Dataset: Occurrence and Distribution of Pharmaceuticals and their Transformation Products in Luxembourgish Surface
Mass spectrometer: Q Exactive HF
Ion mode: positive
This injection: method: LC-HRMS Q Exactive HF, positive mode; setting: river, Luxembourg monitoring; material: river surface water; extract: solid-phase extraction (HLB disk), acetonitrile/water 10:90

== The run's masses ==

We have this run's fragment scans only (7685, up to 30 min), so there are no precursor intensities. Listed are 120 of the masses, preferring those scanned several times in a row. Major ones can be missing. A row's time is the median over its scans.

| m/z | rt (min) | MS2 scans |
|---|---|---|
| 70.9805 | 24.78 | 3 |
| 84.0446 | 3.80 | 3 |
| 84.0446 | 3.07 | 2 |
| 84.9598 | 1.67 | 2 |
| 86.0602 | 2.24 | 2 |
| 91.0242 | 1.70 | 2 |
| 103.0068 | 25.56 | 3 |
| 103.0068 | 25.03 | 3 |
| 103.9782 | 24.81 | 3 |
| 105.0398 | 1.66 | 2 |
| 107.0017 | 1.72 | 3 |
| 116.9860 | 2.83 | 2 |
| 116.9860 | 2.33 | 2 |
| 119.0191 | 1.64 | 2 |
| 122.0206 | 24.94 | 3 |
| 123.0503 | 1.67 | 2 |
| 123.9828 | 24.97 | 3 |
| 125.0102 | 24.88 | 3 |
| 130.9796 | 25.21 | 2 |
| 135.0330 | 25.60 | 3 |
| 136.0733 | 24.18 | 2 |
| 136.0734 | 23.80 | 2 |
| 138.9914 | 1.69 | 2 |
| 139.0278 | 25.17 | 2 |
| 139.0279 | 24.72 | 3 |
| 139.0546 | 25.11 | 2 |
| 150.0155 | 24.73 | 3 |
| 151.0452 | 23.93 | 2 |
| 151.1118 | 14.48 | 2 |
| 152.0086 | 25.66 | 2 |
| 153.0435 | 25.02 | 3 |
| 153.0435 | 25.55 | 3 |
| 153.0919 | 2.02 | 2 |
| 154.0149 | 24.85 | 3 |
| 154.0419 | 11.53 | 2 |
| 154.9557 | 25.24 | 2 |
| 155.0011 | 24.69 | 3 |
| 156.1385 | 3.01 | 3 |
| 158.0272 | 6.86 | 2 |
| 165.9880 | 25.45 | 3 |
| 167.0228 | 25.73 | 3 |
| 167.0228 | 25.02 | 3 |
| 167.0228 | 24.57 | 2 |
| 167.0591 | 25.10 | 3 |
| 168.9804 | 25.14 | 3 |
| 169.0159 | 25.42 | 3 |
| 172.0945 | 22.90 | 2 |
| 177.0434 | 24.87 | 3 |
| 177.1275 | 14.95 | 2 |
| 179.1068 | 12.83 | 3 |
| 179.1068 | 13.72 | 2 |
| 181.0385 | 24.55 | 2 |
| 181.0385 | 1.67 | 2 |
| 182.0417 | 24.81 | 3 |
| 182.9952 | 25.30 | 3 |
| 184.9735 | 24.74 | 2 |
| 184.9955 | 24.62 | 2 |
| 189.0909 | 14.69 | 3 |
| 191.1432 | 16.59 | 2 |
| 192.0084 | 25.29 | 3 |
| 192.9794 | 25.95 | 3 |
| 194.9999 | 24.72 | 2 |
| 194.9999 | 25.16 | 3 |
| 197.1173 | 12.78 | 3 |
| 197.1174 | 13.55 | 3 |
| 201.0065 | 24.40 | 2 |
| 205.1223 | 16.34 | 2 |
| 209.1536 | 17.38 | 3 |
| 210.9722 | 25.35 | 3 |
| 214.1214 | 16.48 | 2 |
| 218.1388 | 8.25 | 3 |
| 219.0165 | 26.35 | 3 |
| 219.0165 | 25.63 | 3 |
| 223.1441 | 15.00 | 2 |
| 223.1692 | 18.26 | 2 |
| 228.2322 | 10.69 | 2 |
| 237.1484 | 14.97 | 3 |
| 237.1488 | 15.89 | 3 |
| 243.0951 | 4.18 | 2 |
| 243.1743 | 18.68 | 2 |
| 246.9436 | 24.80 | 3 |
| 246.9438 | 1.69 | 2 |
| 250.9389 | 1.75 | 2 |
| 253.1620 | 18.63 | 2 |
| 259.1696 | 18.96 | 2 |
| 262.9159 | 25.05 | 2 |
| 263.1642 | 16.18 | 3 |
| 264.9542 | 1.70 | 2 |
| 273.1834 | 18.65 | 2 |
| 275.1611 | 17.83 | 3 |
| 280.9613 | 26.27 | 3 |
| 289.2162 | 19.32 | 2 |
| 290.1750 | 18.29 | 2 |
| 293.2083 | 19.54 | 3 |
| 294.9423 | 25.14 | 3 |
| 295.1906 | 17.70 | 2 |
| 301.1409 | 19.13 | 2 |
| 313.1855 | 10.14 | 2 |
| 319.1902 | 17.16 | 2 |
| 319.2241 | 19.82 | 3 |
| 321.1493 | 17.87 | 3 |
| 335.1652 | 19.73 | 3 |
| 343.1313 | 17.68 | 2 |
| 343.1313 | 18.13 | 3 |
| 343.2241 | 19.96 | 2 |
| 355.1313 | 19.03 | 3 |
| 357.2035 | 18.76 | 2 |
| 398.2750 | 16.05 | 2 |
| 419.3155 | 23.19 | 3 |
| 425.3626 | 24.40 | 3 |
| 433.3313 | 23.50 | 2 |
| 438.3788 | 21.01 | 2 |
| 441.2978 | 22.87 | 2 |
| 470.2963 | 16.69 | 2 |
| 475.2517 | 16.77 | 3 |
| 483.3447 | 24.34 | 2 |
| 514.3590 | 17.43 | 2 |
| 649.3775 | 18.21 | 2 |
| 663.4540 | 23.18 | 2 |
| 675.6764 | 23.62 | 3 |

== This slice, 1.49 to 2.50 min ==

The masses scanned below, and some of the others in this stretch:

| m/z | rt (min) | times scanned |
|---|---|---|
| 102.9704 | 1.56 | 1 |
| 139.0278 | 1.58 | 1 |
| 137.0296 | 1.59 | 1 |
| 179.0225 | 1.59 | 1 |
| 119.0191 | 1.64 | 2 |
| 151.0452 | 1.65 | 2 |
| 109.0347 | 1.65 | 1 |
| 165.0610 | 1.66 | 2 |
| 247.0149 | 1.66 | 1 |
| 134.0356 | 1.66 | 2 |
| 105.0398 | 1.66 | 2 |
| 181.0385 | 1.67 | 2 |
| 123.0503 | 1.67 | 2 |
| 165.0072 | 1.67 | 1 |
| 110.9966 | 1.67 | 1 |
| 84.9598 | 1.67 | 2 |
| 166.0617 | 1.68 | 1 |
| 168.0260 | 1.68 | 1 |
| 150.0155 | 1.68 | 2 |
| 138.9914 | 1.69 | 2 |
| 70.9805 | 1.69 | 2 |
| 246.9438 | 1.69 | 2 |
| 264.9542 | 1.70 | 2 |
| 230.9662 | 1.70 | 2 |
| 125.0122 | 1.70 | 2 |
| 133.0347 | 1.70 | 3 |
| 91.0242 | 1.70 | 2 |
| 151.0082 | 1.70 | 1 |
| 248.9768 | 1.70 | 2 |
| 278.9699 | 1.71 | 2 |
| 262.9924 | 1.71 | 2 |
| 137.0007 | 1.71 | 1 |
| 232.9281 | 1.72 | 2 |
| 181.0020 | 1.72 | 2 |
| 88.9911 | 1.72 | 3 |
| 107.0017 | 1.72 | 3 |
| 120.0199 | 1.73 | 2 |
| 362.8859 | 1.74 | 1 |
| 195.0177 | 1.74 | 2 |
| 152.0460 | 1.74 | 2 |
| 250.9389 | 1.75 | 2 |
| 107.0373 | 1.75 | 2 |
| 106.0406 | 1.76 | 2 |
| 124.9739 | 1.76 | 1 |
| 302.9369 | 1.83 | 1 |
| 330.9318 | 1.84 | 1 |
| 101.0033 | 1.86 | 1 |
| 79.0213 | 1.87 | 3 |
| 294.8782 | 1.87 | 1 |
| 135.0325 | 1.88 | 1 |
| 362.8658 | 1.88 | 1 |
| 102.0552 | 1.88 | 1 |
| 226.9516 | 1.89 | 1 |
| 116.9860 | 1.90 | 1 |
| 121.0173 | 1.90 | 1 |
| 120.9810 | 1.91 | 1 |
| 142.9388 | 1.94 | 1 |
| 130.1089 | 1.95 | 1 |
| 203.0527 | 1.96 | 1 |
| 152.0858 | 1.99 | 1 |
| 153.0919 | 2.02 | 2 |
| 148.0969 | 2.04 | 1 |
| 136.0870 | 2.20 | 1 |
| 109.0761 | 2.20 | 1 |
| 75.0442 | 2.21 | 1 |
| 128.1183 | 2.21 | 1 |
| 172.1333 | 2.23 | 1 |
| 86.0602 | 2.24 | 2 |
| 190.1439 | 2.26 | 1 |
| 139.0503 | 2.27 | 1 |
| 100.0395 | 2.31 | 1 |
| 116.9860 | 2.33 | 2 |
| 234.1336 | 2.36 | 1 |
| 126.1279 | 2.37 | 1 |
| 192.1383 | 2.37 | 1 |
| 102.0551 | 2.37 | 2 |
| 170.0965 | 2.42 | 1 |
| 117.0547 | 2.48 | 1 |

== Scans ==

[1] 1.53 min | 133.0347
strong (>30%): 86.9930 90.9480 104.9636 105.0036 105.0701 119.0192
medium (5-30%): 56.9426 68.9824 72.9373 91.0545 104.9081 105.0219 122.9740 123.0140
Reads as magnesium adduct ion (MgC3H9O4+).

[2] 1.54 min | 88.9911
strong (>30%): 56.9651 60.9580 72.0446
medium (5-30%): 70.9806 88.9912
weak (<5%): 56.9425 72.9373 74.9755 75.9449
Likely inorganic or metal-containing ion.

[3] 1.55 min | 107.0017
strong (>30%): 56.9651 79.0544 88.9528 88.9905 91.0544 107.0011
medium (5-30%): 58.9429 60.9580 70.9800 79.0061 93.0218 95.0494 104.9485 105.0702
Likely inorganic or metal-containing ion. A better scan would help confirm this.

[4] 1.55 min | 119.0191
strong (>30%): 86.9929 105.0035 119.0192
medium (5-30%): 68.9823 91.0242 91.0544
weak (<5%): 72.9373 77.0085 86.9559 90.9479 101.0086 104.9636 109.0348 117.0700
Reads as magnesium adduct ion (MgC2H7O4+).

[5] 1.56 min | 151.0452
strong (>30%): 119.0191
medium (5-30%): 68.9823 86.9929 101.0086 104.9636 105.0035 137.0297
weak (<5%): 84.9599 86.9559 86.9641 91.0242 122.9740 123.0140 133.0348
Neutral losses: CH4O to 119.0191, C2H6O to 105.0035.

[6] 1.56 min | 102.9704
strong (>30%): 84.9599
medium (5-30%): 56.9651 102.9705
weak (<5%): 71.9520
Likely inorganic or metal-containing ion.

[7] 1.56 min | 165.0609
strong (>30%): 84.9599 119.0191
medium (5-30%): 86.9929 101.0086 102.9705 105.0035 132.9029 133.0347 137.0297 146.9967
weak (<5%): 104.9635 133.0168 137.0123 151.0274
Reads as magnesium adduct ion (MgC4H13O5+). A better scan would help confirm this.

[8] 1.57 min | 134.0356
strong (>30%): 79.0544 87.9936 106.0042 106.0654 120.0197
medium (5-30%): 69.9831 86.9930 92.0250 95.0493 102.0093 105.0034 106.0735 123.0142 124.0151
Ion formula probably C6H4N3O+. Another ion of the same compound would help confirm this.

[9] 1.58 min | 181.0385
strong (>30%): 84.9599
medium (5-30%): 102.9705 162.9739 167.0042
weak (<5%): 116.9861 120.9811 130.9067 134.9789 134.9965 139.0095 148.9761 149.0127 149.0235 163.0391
Likely inorganic or metal-containing ion.

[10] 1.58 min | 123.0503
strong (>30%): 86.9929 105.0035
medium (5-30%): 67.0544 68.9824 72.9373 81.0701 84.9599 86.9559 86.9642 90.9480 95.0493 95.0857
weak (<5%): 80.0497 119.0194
No annotation.

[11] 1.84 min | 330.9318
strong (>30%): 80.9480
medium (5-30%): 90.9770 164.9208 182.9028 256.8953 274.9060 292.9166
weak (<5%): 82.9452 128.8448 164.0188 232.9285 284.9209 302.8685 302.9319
Likely inorganic or metal-containing ion.

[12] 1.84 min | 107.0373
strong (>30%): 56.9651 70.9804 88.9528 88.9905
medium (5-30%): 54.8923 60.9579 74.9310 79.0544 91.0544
Not annotated.

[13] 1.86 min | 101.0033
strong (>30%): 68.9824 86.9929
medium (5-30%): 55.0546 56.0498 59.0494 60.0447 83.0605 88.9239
Ion formula C2H6NaOS+; adduct and structure open. Another ion of the same compound would help confirm this.

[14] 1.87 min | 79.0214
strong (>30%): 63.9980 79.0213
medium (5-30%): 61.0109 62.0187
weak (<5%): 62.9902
[M+H]+ of C2H6OS: Dimethyl sulfoxide, C[S+](C)[O-].
Peak assignments:
  61.0109: C2H5S+
  79.0213: C2H7OS+ (precursor)
Possible structures for C2H6OS [M+H]+ (probability):
  90% Dimethyl sulfoxide, C[S+](C)[O-]
  10% something else

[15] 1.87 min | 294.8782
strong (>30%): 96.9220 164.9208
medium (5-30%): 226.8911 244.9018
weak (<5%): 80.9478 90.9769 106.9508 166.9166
Likely inorganic or metal-containing ion.

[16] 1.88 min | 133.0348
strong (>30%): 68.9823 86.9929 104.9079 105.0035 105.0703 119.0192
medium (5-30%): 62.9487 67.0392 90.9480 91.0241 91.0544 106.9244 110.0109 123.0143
Reads as magnesium adduct ion (MgC3H9O4+).

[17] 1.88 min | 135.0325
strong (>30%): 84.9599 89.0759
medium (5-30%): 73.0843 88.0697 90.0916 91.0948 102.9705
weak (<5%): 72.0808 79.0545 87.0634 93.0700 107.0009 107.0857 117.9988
Reads as calcium adduct ion (CaC3H11O3+). A better scan would help confirm this.

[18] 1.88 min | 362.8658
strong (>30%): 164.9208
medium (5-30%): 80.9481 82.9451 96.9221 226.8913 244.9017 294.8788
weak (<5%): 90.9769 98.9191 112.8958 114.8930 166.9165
Likely inorganic or metal-containing ion.

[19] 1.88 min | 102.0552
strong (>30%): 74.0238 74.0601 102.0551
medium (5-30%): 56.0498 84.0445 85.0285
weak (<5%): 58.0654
Likely Homoserine lactone, NC1CCOC1=O (C4H7NO2, [M+H]+). Class: Carboxylic acids and derivatives.
Peak assignments:
  56.0498: C3H6N+
  74.0238: C2H4NO2+
  74.0601: C3H8NO+
  84.0445: C4H6NO+
  85.0285: C4H5O2+
  102.0551: C4H8NO2+ (precursor)
Possible structures for C4H7NO2 [M+H]+ (probability):
  76% Homoserine lactone, NC1CCOC1=O
  24% something else

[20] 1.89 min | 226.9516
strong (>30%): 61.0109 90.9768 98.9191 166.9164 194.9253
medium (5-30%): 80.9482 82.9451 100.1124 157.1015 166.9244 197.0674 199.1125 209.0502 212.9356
Likely salt cluster ion.

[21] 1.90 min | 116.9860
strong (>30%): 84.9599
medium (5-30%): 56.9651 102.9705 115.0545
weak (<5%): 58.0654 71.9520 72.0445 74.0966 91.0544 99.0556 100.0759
Reads as calcium adduct ion (CaC2H5O3+).

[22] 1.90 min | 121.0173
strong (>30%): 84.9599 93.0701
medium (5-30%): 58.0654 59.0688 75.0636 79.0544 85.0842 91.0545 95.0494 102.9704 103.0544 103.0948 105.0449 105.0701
Reads as calcium adduct ion (CaC3H8NNa+). A better scan would help confirm this.

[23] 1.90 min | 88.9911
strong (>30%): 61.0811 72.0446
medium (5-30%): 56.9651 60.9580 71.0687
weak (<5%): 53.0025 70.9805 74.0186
Likely inorganic or metal-containing ion. A better scan would help confirm this.

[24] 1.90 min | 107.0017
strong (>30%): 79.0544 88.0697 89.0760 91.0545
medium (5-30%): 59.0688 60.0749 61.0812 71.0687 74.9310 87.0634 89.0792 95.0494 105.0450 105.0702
Likely inorganic or metal-containing ion. A better scan would help confirm this.

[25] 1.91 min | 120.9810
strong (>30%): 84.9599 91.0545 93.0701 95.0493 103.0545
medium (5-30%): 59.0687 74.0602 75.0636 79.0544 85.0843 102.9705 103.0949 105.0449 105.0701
Likely inorganic or metal-containing ion. A better scan would help confirm this.

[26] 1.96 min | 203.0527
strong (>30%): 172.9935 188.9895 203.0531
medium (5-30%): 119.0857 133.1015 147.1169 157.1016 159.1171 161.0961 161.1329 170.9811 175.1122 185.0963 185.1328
No annotation.

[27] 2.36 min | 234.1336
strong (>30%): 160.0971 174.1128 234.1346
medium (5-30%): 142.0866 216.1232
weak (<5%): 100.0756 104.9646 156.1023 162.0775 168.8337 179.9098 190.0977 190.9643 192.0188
C10H20NO5+; most likely C10H19NO5 as [M+H]+. No structure assigned.
Peak assignments:
  142.0866: C7H12NO2+
  160.0971: C7H14NO3+
  174.1128: C8H16NO3+
  216.1232: C10H18NO4+
  234.1346: C10H20NO5+ (precursor)

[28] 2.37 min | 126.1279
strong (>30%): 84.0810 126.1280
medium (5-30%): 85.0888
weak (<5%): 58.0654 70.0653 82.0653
Ion formula C8H16N+; adduct and structure open.
Peak assignments:
  70.0653: C4H8N+
  84.0810: C5H10N+
  126.1280: C8H16N+ (precursor)
Possible structures for C8H16N [M]+ (probability):
  40% dimethyl-bis(prop-2-enyl)azanium, C=CC[N+](C)(C)CC=C
  60% something else

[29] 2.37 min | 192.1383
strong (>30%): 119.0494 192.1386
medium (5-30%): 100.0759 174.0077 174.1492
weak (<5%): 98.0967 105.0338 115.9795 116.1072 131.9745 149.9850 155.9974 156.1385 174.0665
Ion formula C12H18NO+; adduct and structure open.
Peak assignments:
  100.0759: C5H10NO+
  119.0494: C8H7O+
  192.1386: C12H18NO+ (precursor)

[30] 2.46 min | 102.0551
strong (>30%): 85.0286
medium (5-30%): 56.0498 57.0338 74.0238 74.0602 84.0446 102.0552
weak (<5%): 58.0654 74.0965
Ion formula C4H8NO2+; adduct and structure open.
Peak assignments:
  56.0498: C3H6N+
  57.0338: C3H5O+
  58.0654: C3H8N+
  74.0238: C2H4NO2+
  74.0602: C3H8NO+
  84.0446: C4H6NO+
  85.0286: C4H5O2+
  102.0552: C4H8NO2+ (precursor)

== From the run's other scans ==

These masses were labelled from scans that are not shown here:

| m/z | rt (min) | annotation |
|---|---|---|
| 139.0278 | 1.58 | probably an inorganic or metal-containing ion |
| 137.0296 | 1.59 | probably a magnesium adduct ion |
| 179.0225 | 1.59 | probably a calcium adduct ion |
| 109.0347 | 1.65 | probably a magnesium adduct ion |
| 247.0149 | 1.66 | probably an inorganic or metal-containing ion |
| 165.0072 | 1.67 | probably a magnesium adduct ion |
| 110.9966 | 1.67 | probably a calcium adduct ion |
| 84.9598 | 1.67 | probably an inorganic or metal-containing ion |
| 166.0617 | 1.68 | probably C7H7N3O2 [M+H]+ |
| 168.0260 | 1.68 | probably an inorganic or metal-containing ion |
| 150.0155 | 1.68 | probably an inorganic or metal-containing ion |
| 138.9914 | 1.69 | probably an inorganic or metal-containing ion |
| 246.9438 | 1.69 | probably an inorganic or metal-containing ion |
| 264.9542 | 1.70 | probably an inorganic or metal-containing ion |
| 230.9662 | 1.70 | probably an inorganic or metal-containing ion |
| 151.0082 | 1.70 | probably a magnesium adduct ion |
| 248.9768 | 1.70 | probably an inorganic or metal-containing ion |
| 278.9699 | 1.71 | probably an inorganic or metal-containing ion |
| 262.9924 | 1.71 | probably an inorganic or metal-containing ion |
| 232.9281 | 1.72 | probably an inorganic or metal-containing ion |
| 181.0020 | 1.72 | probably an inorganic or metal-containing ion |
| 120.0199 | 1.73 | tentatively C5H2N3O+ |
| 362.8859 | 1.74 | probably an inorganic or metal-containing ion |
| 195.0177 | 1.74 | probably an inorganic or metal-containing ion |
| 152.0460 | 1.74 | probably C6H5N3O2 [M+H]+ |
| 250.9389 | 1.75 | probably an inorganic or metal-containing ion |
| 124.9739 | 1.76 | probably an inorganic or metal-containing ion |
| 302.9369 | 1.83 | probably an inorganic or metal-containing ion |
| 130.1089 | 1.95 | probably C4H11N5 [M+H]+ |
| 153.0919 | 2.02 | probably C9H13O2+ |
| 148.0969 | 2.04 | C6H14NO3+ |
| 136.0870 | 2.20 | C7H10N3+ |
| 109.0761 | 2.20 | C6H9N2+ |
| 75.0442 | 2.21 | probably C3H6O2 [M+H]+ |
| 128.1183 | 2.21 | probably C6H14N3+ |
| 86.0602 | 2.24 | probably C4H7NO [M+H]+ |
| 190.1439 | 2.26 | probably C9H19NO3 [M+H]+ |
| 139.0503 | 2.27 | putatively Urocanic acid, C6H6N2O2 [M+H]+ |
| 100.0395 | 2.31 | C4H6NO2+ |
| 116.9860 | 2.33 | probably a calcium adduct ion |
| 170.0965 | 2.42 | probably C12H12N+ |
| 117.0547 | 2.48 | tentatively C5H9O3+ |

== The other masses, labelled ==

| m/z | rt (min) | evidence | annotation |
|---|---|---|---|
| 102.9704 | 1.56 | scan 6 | probably an inorganic or metal-containing ion |
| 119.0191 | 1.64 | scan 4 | probably a magnesium adduct ion |
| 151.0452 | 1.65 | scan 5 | unlabelled |
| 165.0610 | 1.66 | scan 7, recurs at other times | probably a magnesium adduct ion (perhaps background, or a peak's tail) |
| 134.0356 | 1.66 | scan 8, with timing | probably [M+H-H2O]+ of the molecule that gives 152.0460 (C6H5N3O2) |
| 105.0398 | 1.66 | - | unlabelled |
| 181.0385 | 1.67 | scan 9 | probably an inorganic or metal-containing ion |
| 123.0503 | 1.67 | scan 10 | unlabelled |
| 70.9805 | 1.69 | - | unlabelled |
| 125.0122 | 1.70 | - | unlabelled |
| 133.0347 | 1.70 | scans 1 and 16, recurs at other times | probably a magnesium adduct ion (perhaps background, or a peak's tail) |
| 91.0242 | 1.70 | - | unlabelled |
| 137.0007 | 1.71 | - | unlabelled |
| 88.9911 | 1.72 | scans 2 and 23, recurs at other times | probably an inorganic or metal-containing ion (perhaps background, or a peak's tail) |
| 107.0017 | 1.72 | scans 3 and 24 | probably an inorganic or metal-containing ion |
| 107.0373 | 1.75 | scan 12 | unlabelled |
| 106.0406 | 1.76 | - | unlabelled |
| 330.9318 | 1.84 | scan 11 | probably an inorganic or metal-containing ion |
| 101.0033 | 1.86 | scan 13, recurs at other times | probably C2H6NaOS+ (perhaps background, or a peak's tail) |
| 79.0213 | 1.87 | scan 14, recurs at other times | Dimethyl sulfoxide, C2H6OS [M+H]+, usually a lab contaminant (perhaps background, or a peak's tail) |
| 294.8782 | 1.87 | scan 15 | probably an inorganic or metal-containing ion |
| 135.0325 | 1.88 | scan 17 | probably a calcium adduct ion |
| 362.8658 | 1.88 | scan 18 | probably an inorganic or metal-containing ion |
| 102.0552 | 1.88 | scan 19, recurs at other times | likely Homoserine lactone, C4H7NO2 [M+H]+ (perhaps background, or a peak's tail) |
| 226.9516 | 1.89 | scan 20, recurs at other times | probably a salt cluster ion (perhaps background, or a peak's tail) |
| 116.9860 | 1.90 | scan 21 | probably a calcium adduct ion |
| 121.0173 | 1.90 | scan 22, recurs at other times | probably a calcium adduct ion (perhaps background, or a peak's tail) |
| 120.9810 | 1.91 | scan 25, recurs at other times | probably an inorganic or metal-containing ion (perhaps background, or a peak's tail) |
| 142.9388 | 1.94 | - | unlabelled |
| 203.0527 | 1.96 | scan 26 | unlabelled |
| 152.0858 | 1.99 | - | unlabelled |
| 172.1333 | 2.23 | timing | probably [M+H-H2O]+ of the molecule that gives 190.1439 (C9H19NO3) |
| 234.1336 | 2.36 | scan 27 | probably C10H19NO5 [M+H]+ |
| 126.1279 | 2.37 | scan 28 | C8H16N+ |
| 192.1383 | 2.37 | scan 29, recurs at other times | C12H18NO+ (perhaps background, or a peak's tail) |
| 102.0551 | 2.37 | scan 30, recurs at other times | C4H8NO2+ (perhaps background, or a peak's tail) |

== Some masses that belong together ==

- At 1.74 min, 2 masses probably come from one molecule, C6H5N3O2: 152.0460 [M+H]+ and 134.0356 [M+H-H2O]+.
- At 2.26 min, 2 masses probably come from one molecule, C9H19NO3: 190.1439 [M+H]+ and 172.1333 [M+H-H2O]+.